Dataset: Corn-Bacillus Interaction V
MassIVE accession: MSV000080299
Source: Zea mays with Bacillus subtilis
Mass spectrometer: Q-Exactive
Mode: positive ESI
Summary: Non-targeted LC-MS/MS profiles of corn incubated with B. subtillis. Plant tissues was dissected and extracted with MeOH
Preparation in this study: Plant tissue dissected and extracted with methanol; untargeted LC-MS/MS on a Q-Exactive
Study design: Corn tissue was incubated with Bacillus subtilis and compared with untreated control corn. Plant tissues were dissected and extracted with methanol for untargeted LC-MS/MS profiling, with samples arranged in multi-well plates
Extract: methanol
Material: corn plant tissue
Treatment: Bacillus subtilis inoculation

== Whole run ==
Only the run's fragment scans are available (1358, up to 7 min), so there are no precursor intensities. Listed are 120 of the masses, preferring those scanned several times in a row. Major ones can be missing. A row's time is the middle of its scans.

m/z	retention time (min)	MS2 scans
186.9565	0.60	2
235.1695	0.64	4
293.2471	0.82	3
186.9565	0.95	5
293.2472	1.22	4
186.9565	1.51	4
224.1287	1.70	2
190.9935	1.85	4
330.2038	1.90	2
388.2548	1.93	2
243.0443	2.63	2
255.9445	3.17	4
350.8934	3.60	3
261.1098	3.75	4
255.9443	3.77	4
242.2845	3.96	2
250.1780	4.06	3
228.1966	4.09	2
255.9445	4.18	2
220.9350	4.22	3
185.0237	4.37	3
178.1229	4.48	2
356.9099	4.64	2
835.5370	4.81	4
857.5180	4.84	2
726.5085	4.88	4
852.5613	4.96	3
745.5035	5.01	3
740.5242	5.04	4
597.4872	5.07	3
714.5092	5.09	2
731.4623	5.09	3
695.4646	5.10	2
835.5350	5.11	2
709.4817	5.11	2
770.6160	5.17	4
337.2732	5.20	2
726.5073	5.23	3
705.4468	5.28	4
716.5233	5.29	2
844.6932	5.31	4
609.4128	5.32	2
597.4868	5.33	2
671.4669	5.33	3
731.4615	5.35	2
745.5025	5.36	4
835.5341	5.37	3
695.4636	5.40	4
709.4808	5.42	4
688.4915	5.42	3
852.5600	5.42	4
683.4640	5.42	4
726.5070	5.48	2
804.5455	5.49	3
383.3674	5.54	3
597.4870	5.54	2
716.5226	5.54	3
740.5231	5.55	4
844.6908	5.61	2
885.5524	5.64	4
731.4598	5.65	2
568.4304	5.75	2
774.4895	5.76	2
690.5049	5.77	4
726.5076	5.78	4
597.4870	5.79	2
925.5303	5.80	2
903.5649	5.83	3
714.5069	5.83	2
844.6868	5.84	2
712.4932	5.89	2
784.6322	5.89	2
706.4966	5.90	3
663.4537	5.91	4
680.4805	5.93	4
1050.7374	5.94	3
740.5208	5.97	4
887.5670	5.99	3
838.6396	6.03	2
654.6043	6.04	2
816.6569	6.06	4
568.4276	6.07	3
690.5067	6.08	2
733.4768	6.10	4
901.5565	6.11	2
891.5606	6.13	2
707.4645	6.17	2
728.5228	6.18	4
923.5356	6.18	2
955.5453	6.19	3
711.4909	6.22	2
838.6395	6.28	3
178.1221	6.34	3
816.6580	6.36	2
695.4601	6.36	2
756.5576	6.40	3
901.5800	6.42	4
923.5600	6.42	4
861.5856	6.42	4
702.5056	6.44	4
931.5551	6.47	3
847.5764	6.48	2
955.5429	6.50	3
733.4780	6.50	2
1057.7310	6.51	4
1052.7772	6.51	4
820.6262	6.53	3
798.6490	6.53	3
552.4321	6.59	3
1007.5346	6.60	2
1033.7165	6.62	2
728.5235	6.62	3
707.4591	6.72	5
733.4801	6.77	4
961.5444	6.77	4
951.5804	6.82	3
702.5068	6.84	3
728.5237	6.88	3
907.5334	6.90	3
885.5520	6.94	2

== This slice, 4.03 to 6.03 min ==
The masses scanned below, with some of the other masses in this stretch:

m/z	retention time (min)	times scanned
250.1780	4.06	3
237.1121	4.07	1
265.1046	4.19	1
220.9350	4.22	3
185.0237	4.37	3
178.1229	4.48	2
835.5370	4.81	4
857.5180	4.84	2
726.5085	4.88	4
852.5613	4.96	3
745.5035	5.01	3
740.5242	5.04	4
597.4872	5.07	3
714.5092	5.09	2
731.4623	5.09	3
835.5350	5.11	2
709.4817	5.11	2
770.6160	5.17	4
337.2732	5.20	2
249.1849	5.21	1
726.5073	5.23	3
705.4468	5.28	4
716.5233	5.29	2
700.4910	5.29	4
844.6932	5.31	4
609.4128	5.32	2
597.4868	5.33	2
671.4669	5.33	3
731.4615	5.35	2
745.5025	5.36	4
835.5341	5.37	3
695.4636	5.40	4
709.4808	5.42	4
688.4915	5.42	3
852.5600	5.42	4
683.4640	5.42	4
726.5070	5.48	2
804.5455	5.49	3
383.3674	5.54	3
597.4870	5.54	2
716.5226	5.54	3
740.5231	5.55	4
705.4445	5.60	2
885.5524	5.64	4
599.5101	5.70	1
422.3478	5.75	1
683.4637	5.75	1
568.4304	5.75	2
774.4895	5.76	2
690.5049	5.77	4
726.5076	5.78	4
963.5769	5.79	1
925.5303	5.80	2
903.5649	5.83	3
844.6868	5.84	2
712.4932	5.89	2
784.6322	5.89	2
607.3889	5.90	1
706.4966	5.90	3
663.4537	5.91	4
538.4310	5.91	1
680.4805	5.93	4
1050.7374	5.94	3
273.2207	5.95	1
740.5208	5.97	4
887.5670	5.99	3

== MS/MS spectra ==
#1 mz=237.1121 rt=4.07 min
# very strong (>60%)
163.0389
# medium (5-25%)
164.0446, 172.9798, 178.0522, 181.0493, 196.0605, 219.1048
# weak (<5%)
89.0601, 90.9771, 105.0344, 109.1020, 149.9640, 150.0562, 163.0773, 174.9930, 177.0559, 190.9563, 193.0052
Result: Ion C13H17O4+, likely [M+H]+ of C13H16O4; structure open. Estimated probability 0.97.
Chance of each structure for C13H16O4 [M+H]+: 17% butyl (E)-3-(3,4-dihydroxyphenyl)prop-2-enoate, CCCCOC(=O)C=Cc1ccc(O)c(O)c1; 7% tert-butyl (E)-3-(3,4-dihydroxyphenyl)prop-2-enoate, CC(C)(C)OC(=O)C=Cc1ccc(O)c(O)c1; 3% 2-methylpropyl 3-(3,4-dihydroxyphenyl)prop-2-enoate, CC(C)COC(=O)C=Cc1ccc(O)c(O)c1; 73% none of these
Annotated peaks: 163.0389: C9H7O3+ loss of C4H10O; 181.0493: C9H9O4+ loss of C4H8

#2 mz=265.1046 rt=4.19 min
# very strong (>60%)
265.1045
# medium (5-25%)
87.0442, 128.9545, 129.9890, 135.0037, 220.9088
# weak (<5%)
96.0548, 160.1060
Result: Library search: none. Formula: undetermined. By mass alone: 96.0548 C4H6N3+, 87.0442 C4H7O2+.

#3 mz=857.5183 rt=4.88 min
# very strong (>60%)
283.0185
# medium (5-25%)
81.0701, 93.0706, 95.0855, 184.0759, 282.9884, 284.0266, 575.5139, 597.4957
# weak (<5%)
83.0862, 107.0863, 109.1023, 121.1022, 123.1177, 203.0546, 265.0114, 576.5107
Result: Ion C43H79NaO13P+, likely [M+Na]+ of C43H79O13P; structure open. Estimated probability 0.92.
Annotated peaks: 81.0701: C6H9+; 93.0706: C7H9+; 95.0855: C7H11+; 283.0185: C6H13NaO9P+; 597.4957: C34H71NaO4P+

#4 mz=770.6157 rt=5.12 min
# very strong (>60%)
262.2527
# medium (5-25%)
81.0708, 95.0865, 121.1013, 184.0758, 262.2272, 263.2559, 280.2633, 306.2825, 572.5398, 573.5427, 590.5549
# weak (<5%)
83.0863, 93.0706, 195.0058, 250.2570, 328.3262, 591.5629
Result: Ion C44H84NO9+, likely [M+H]+ of C44H83NO9; structure open. Estimated probability 0.96. Class: Sphingolipids.
Annotated peaks: 81.0708: C6H9+; 83.0863: C6H11+; 93.0706: C7H9+; 95.0865: C7H11+; 121.1013: C9H13+; 184.0758: C12H10NO+; 262.2527: C18H32N+; 280.2633: C18H34NO+; 572.5398: C38H70NO2+ loss of C6H14O7

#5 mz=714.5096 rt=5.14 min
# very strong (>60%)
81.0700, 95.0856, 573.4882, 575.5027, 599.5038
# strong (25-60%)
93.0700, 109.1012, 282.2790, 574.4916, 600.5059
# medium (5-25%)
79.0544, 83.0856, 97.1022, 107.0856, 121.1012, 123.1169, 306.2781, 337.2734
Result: [M+H]+ of PE 34:3, C39H72NO8P (rule-based lipid annotation).
Annotated peaks: 79.0544: C6H7+; 81.0700: C6H9+; 83.0856: C6H11+; 93.0700: C7H9+; 95.0856: C7H11+; 97.1022: C7H13+; 107.0856: C8H11+; 109.1012: C8H13+; 121.1012: C9H13+; 123.1169: C9H15+; 282.2790: C18H36NO+; 306.2781: C20H36NO+; 337.2734: C21H37O3+; 573.4882: C37H65O4+ loss of C2H8NO4P; 575.5027: C37H67O4+ loss of C2H6NO4P

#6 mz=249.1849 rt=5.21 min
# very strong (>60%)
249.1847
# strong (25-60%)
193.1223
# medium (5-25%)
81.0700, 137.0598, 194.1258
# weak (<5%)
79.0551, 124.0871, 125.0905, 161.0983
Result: Ion C16H25O2+, likely [M+H]+ of C16H24O2; structure open. Estimated probability 0.91.
Chance of each structure for C16H24O2 [M+H]+: 36% 3',5'-Bis(tert-butyl)-4'-hydroxyacetophenone, CC(=O)c1cc(C(C)(C)C)c(O)c(C(C)(C)C)c1; 64% none of these
Annotated peaks: 79.0551: C6H7+ loss of C10H18O2; 81.0700: C6H9+ loss of C10H16O2; 137.0598: C8H9O2+ loss of C8H16; 193.1223: C12H17O2+ loss of C4H8; 249.1847: precursor

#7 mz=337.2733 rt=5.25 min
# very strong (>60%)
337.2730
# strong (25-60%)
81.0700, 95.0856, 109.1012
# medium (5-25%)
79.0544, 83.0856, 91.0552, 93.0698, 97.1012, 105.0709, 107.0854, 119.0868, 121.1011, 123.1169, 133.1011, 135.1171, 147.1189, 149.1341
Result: Ion formula C21H37O3+; adduct and structure open. May be an in-source fragment. Estimated probability 1.00.
Annotated peaks: 79.0544: C6H7+; 81.0700: C6H9+; 83.0856: C6H11+; 91.0552: C7H7+; 93.0698: C7H9+; 95.0856: C7H11+; 97.1012: C7H13+; 105.0709: C8H9+; 107.0854: C8H11+; 109.1012: C8H13+; 121.1011: C9H13+; 123.1169: C9H15+; 133.1011: C10H13+; 135.1171: C10H15+; 337.2730: precursor

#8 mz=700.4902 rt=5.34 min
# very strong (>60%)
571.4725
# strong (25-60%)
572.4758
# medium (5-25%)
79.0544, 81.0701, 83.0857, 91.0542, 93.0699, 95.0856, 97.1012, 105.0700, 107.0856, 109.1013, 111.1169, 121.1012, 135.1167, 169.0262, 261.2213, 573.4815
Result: Ion C38H71NO8P+, likely [M+NH4]+ of C38H67O8P; structure open. Estimated probability 0.90.
Annotated peaks: 79.0544: C6H7+; 81.0701: C6H9+; 83.0857: C6H11+; 91.0542: C7H7+; 93.0699: C7H9+; 95.0856: C7H11+; 97.1012: C7H13+; 105.0700: C8H9+; 107.0856: C8H11+; 109.1013: C8H13+; 111.1169: C8H15+; 121.1012: C9H13+; 135.1167: C10H15+; 169.0262: C4H10O5P+; 261.2213: C18H29O+; 571.4725: C37H63O4+

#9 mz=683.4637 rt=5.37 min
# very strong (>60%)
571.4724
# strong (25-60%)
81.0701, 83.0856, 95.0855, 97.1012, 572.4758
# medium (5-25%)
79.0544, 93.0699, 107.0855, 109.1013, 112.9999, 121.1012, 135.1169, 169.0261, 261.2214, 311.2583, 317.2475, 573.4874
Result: Ion C38H68O8P+, likely [M+H]+ of C38H67O8P; structure open. Estimated probability 0.99. Class: Glycerophospholipids.
Annotated peaks: 79.0544: C6H7+; 81.0701: C6H9+; 83.0856: C6H11+; 93.0699: C7H9+; 95.0855: C7H11+; 97.1012: C7H13+; 107.0855: C8H11+; 109.1013: C8H13+; 112.9999: CH6O4P+; 121.1012: C9H13+; 135.1169: C10H15+; 169.0261: C4H10O5P+; 261.2214: C18H29O+; 311.2583: C19H35O3+; 317.2475: C21H33O2+; 571.4724: C37H63O4+ loss of CH5O4P; 573.4874: C37H65O4+ loss of CH3O4P

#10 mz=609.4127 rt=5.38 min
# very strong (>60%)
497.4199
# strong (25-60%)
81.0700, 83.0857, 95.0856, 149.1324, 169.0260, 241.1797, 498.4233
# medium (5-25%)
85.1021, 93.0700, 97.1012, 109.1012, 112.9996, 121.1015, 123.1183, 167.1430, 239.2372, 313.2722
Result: Ion C31H62O9P+, likely [M+H]+ of C31H61O9P; structure open. Estimated probability 0.91. Class: Glycerophospholipids.
Chance of each structure for C31H61O9P [M+H]+: 16% CCCCCCCCCCCCCCCC(=O)OCC(COP(=O)(O)OC)OC(=O)CCCCCCCCCCO (in silico); 3% CCCCCCCCCCCCCCCC(=O)OC(COC(=O)CCCCCCCCCCO)COP(=O)(O)OC (in silico); 81% none of these
Annotated peaks: 81.0700: C6H9+; 83.0857: C6H11+; 85.1021: C6H13+; 93.0700: C7H9+; 95.0856: C7H11+; 97.1012: C7H13+; 109.1012: C8H13+; 112.9996: CH6O4P+; 121.1015: C9H13+; 149.1324: C11H17+; 167.1430: C11H19O+; 169.0260: C4H10O5P+; 239.2372: C16H31O+; 241.1797: C14H25O3+; 313.2722: C19H37O3+; 497.4199: C30H57O5+ loss of CH5O4P

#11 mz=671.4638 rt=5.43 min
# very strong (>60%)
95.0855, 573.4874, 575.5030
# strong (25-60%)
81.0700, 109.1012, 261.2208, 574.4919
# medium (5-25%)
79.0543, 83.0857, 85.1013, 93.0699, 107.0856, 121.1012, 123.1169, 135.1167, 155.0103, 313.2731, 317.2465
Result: Ion C37H68O8P+, likely [M+H]+ of C37H67O8P; structure open. Estimated probability 0.99.
Annotated peaks: 79.0543: C6H7+; 81.0700: C6H9+; 83.0857: C6H11+; 85.1013: C6H13+; 93.0699: C7H9+; 95.0855: C7H11+; 107.0856: C8H11+; 109.1012: C8H13+; 121.1012: C9H13+; 123.1169: C9H15+; 135.1167: C10H15+; 155.0103: C3H8O5P+; 261.2208: C18H29O+; 313.2731: C19H37O3+; 317.2465: C21H33O2+; 573.4874: C37H65O4+ loss of H3PO4; 575.5030: C37H67O4+ loss of HO4P

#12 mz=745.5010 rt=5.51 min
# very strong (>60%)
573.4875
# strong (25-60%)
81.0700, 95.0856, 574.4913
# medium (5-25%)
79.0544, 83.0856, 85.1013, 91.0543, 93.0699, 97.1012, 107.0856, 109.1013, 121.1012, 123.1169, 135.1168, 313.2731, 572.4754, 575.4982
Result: Ion C40H74O10P+, likely [M+H]+ of C40H73O10P; structure open. Estimated probability 0.97.
Annotated peaks: 79.0544: C6H7+; 81.0700: C6H9+; 83.0856: C6H11+; 85.1013: C6H13+; 91.0543: C7H7+; 93.0699: C7H9+; 95.0856: C7H11+; 97.1012: C7H13+; 107.0856: C8H11+; 109.1013: C8H13+; 121.1012: C9H13+; 123.1169: C9H15+; 135.1168: C10H15+; 313.2731: C19H37O3+; 573.4875: C37H65O4+ loss of C3H9O6P

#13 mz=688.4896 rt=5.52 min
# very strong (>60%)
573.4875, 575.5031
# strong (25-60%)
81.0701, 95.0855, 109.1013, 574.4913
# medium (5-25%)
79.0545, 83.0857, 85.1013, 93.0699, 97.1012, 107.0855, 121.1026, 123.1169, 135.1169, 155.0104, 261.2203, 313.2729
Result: Ion formula C37H71NO8P+; adduct and structure open. Estimated probability 0.97. Class: Glycerophospholipids.
Annotated peaks: 79.0545: C6H7+; 81.0701: C6H9+; 83.0857: C6H11+; 85.1013: C6H13+; 93.0699: C7H9+; 95.0855: C7H11+; 97.1012: C7H13+; 107.0855: C8H11+; 109.1013: C8H13+; 123.1169: C9H15+; 135.1169: C10H15+; 155.0104: C3H8O5P+; 261.2203: C18H29O+; 313.2729: C19H37O3+

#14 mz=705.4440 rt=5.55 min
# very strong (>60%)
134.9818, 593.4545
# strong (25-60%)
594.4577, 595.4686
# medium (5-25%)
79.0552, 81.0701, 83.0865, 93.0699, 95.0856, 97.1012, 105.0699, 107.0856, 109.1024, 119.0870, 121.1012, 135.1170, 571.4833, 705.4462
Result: [M+Na]+ of C38H67O8P: CCC=CCC=CCC=CCCCCCCCC(=O)OC(COC(=O)CCCCCCCC=CCCCCCC)COP(=O)(O)OC, or an isomer much like it. Estimated probability 0.91. Class: Glycerophospholipids.
Chance of each structure for C38H67O8P [M+Na]+: 7% CCC=CCC=CCC=CCCCCCCCC(=O)OC(COC(=O)CCCCCCCC=CCCCCCC)COP(=O)(O)OC; 4% CCC=CCC=CCC=CCCCCCCCCCC(=O)OC(COC(=O)CCCCCCCC=CCCCC)COP(=O)(O)OC; 89% none of these
Annotated peaks: 79.0552: C6H7+; 81.0701: C6H9+; 83.0865: C6H11+; 93.0699: C7H9+; 95.0856: C7H11+; 97.1012: C7H13+; 105.0699: C8H9+; 107.0856: C8H11+; 121.1012: C9H13+; 134.9818: CH5NaO4P+; 135.1170: C10H15+; 595.4686: C37H64NaO4+ loss of CH3O4P; 705.4462: precursor

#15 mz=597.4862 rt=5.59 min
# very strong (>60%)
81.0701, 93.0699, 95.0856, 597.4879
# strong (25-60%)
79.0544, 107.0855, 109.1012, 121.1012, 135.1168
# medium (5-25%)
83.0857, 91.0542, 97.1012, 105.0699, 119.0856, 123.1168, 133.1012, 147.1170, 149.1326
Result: Ion formula C39H65O4+; adduct and structure open. Estimated probability 1.00. Class: Glycerolipids.
Annotated peaks: 79.0544: C6H7+; 81.0701: C6H9+; 83.0857: C6H11+; 91.0542: C7H7+; 93.0699: C7H9+; 95.0856: C7H11+; 97.1012: C7H13+; 105.0699: C8H9+; 107.0855: C8H11+; 109.1012: C8H13+; 119.0856: C9H11+; 121.1012: C9H13+; 123.1168: C9H15+; 133.1012: C10H13+; 135.1168: C10H15+; 147.1170: C11H15+; 149.1326: C11H17+; 597.4879: precursor

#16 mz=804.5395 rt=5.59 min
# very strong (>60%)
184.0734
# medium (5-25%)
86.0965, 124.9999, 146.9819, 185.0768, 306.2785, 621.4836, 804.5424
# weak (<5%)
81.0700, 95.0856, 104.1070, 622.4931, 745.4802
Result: Ion C42H79NO11P+, likely [M+H]+ of C42H78NO11P; structure open. This ion alone may not settle the call. Estimated probability 0.73.
Annotated peaks: 86.0965: C5H12N+; 124.9999: C2H6O4P+; 184.0734: C5H15NO4P+; 306.2785: C20H36NO+; 804.5424: precursor

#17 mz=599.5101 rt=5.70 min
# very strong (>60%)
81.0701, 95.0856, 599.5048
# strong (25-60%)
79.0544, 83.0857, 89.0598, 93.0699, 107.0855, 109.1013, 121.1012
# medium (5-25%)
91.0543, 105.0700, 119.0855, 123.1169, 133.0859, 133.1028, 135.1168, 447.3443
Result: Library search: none. Formula: undetermined. By mass alone: 135.1168 C10H15+, 123.1169 C9H15+, 121.1012 C9H13+, 119.0855 C9H11+, 109.1013 C8H13+, 107.0855 C8H11+, 105.0700 C8H9+, 95.0856 C7H11+, 93.0699 C7H9+, 91.0543 C7H7+, 89.0598 C4H9O2+, 83.0857 C6H11+, 81.0701 C6H9+, 79.0544 C6H7+. Often a marker: 91.0543 (benzyl or tropylium), 89.0598 (polyethylene glycol unit); isomers are possible.

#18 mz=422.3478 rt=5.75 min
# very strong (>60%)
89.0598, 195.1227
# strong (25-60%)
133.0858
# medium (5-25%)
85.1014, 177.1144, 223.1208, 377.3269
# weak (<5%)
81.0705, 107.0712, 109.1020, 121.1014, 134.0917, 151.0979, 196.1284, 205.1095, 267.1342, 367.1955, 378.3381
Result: Ion C22H48NO6+, likely [M+NH4]+ of C22H44O6; structure open. Estimated probability 0.94. Class: Carboxylic acids and derivatives.
Chance of each structure for C22H44O6 [M+NH4]+: 12% CCCCCCCCCCCCCOCCOCCOCCOCCOC=O (in silico); 88% none of these
Annotated peaks: 85.1014: C6H13+; 107.0712: C4H11O3+; 195.1227: C8H19O5+; 377.3269: C21H45O5+ loss of CH3NO

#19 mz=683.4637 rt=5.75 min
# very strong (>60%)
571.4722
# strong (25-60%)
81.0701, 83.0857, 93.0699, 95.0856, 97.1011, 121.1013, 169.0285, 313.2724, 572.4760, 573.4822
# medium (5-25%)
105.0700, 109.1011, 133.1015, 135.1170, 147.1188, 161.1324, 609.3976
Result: Ion C38H68O8P+, likely [M+H]+ of C38H67O8P; structure open. Estimated probability 0.97. Class: Glycerophospholipids.
Annotated peaks: 81.0701: C6H9+; 83.0857: C6H11+; 93.0699: C7H9+; 95.0856: C7H11+; 97.1011: C7H13+; 105.0700: C8H9+; 109.1011: C8H13+; 121.1013: C9H13+; 133.1015: C10H13+; 135.1170: C10H15+; 161.1324: C12H17+; 313.2724: C19H37O3+; 571.4722: C37H63O4+ loss of CH5O4P

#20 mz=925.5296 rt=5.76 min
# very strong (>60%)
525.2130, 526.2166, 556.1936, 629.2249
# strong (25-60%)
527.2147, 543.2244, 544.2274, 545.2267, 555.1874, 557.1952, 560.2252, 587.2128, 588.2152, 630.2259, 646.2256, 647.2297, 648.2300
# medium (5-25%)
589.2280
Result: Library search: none. Formula: undetermined.

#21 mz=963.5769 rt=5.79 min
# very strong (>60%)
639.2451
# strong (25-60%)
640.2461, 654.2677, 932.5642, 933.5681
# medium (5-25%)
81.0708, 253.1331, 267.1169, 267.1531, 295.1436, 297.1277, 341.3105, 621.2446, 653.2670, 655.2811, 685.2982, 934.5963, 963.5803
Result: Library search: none. Formula: undetermined. Mass differences fit CH2O to 933.5681. By mass alone: 81.0708 C6H9+.

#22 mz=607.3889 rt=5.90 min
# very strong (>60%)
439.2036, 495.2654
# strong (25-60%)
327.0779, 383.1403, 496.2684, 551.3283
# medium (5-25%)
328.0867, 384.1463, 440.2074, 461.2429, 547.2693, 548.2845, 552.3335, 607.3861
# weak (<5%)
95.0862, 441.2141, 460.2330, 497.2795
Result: Ion C38H56O4P+, likely [M+H]+ of C38H55O4P; structure open. Estimated probability 0.83. Class: Organic phosphoric acids and derivatives.
Chance of each structure for C38H55O4P [M+H]+: 20% CC(C)(C)c1ccc(OP(=O)(Oc2ccc(C(C)(C)C)cc2C(C)(C)C)Oc2ccc(C(C)(C)C)cc2C(C)(C)C)cc1 (in silico); 80% none of these
Annotated peaks: 327.0779: C18H16O4P+; 383.1403: C22H24O4P+; 439.2036: C26H32O4P+ loss of C12H24; 495.2654: C30H40O4P+ loss of C8H16; 551.3283: C34H48O4P+ loss of C4H8; 552.3335: C34H49O4P+•; 607.3861: precursor

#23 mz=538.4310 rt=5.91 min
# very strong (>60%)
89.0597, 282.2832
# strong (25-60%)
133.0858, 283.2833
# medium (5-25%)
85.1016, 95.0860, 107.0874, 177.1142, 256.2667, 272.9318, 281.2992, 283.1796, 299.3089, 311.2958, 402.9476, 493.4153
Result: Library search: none. Formula: undetermined. By mass alone: 95.0860 C7H11+, 89.0597 C4H9O2+, 85.1016 C6H13+. Often a marker: 89.0597 (polyethylene glycol unit); isomers are possible.

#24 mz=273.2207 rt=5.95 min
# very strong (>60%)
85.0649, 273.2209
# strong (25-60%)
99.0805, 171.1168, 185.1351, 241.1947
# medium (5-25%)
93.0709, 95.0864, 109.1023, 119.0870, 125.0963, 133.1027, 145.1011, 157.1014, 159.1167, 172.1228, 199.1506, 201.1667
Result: Ion formula C19H29O+; adduct and structure open. Estimated probability 0.99.
Annotated peaks: 85.0649: C5H9O+ loss of C14H20; 95.0864: C7H11+ loss of C12H18O; 99.0805: C6H11O+ loss of C13H18; 125.0963: C8H13O+ loss of C11H16; 145.1011: C11H13+ loss of C8H16O; 157.1014: C12H13+ loss of C7H16O; 159.1167: C12H15+ loss of C7H14O; 171.1168: C13H15+ loss of C6H14O; 241.1947: C18H25+ loss of CH4O; 273.2209: precursor

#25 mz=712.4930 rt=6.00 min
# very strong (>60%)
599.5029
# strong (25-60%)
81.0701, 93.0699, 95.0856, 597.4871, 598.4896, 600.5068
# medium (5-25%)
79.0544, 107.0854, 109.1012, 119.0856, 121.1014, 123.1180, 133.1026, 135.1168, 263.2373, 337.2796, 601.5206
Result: Ion formula C39H71NO8P+; adduct and structure open. This scan alone may not settle the call. Estimated probability 0.91.
Annotated peaks: 79.0544: C6H7+; 81.0701: C6H9+; 93.0699: C7H9+; 95.0856: C7H11+; 107.0854: C8H11+; 109.1012: C8H13+; 119.0856: C9H11+; 121.1014: C9H13+; 135.1168: C10H15+; 263.2373: C18H31O+

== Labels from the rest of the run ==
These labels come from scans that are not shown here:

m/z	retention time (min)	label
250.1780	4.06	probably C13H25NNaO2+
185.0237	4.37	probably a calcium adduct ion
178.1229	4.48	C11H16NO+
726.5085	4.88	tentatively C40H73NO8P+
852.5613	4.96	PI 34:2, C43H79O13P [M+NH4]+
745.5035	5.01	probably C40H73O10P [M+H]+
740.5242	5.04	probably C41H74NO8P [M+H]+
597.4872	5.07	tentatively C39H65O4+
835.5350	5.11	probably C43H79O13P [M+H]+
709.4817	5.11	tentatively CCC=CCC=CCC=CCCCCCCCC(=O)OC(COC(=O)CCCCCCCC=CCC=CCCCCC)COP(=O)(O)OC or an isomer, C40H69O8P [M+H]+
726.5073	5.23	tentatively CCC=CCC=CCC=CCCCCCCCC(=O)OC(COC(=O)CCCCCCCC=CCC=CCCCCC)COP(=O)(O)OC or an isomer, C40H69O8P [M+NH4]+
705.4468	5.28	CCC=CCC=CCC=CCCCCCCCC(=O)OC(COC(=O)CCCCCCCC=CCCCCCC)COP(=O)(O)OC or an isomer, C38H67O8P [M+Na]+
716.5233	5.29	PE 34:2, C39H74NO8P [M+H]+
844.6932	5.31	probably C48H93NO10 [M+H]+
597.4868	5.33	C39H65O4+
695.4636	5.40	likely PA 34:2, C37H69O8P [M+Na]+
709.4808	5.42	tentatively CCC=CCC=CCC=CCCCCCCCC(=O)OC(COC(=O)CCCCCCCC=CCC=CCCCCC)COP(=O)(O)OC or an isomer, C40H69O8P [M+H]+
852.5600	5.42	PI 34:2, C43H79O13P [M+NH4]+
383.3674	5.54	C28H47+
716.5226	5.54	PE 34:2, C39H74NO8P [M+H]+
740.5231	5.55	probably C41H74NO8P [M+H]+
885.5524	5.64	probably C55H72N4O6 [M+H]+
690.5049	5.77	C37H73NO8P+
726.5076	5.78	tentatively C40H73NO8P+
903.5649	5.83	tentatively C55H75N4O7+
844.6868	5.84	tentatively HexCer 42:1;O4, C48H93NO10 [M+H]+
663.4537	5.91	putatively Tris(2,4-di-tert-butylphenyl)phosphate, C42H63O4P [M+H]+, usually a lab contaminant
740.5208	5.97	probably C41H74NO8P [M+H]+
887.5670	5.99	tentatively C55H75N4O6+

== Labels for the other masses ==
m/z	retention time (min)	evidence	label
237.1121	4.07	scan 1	probably C13H16O4 [M+H]+
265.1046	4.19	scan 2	not assigned
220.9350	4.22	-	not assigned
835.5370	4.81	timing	probably [M+H]+ of the molecule that gives 857.5180 (C43H79O13P)
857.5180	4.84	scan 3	probably C43H79O13P [M+Na]+
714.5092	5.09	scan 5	PE 34:3, C39H72NO8P [M+H]+
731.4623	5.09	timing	probably [M+Na]+ of the molecule that gives 709.4817 (C40H69O8P)
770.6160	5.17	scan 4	probably C44H83NO9 [M+H]+
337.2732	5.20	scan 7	C21H37O3+
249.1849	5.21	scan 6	probably C16H24O2 [M+H]+
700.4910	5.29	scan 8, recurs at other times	probably C38H67O8P [M+NH4]+ (perhaps background, or a peak's tail)
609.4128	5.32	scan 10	probably C31H61O9P [M+H]+
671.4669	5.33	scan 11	probably C37H67O8P [M+H]+
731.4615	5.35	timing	probably [M+Na]+ of the molecule that gives 709.4808 (C40H69O8P)
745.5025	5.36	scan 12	probably C40H73O10P [M+H]+
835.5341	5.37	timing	probably [M+H]+ of the molecule that gives 852.5600 (PI 34:2)
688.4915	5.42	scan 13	C37H71NO8P+
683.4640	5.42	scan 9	probably C38H67O8P [M+H]+
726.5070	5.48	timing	probably [M+NH4]+ of the molecule that gives 709.4808 (C40H69O8P)
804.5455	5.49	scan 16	probably C42H78NO11P [M+H]+
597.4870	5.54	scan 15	C39H65O4+
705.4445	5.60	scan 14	CCC=CCC=CCC=CCCCCCCCC(=O)OC(COC(=O)CCCCCCCC=CCCCCCC)COP(=O)(O)OC or an isomer, C38H67O8P [M+Na]+
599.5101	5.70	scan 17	not assigned
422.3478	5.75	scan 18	probably C22H44O6 [M+NH4]+
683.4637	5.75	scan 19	probably C38H67O8P [M+H]+
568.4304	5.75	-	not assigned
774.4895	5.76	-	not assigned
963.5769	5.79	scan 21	not assigned
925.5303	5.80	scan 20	not assigned
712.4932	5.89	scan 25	probably C39H71NO8P+
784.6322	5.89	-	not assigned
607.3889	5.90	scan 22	probably C38H55O4P [M+H]+
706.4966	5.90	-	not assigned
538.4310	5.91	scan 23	not assigned
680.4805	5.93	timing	probably [M+NH4]+ of the molecule that gives 663.4537 (putatively Tris(2,4-di-tert-butylphenyl)phosphate), usually a lab contaminant
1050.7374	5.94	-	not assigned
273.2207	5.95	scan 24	C19H29O+

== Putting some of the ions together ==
- At 4.84 min, 2 masses probably come from one molecule, C43H79O13P: 857.5180 [M+Na]+ and 835.5370 [M+H]+.
- At 5.11 min, 2 masses probably come from one molecule, tentatively CCC=CCC=CCC=CCCCCCCCC(=O)OC(COC(=O)CCCCCCCC=CCC=CCCCCC)COP(=O)(O)OC or an isomer (C40H69O8P): 709.4817 [M+H]+ and 731.4623 [M+Na]+.
- At 5.42 min, 3 masses probably come from one molecule, tentatively CCC=CCC=CCC=CCCCCCCCC(=O)OC(COC(=O)CCCCCCCC=CCC=CCCCCC)COP(=O)(O)OC or an isomer (C40H69O8P): 709.4808 [M+H]+, 731.4615 [M+Na]+ and 726.5070 [M+NH4]+.
- At 5.42 min, 2 masses probably come from one molecule, PI 34:2 (C43H79O13P): 852.5600 [M+NH4]+ and 835.5341 [M+H]+.
- At 5.91 min, 2 masses probably come from one molecule, putatively Tris(2,4-di-tert-butylphenyl)phosphate (C42H63O4P), usually a lab contaminant: 663.4537 [M+H]+ and 680.4805 [M+NH4]+.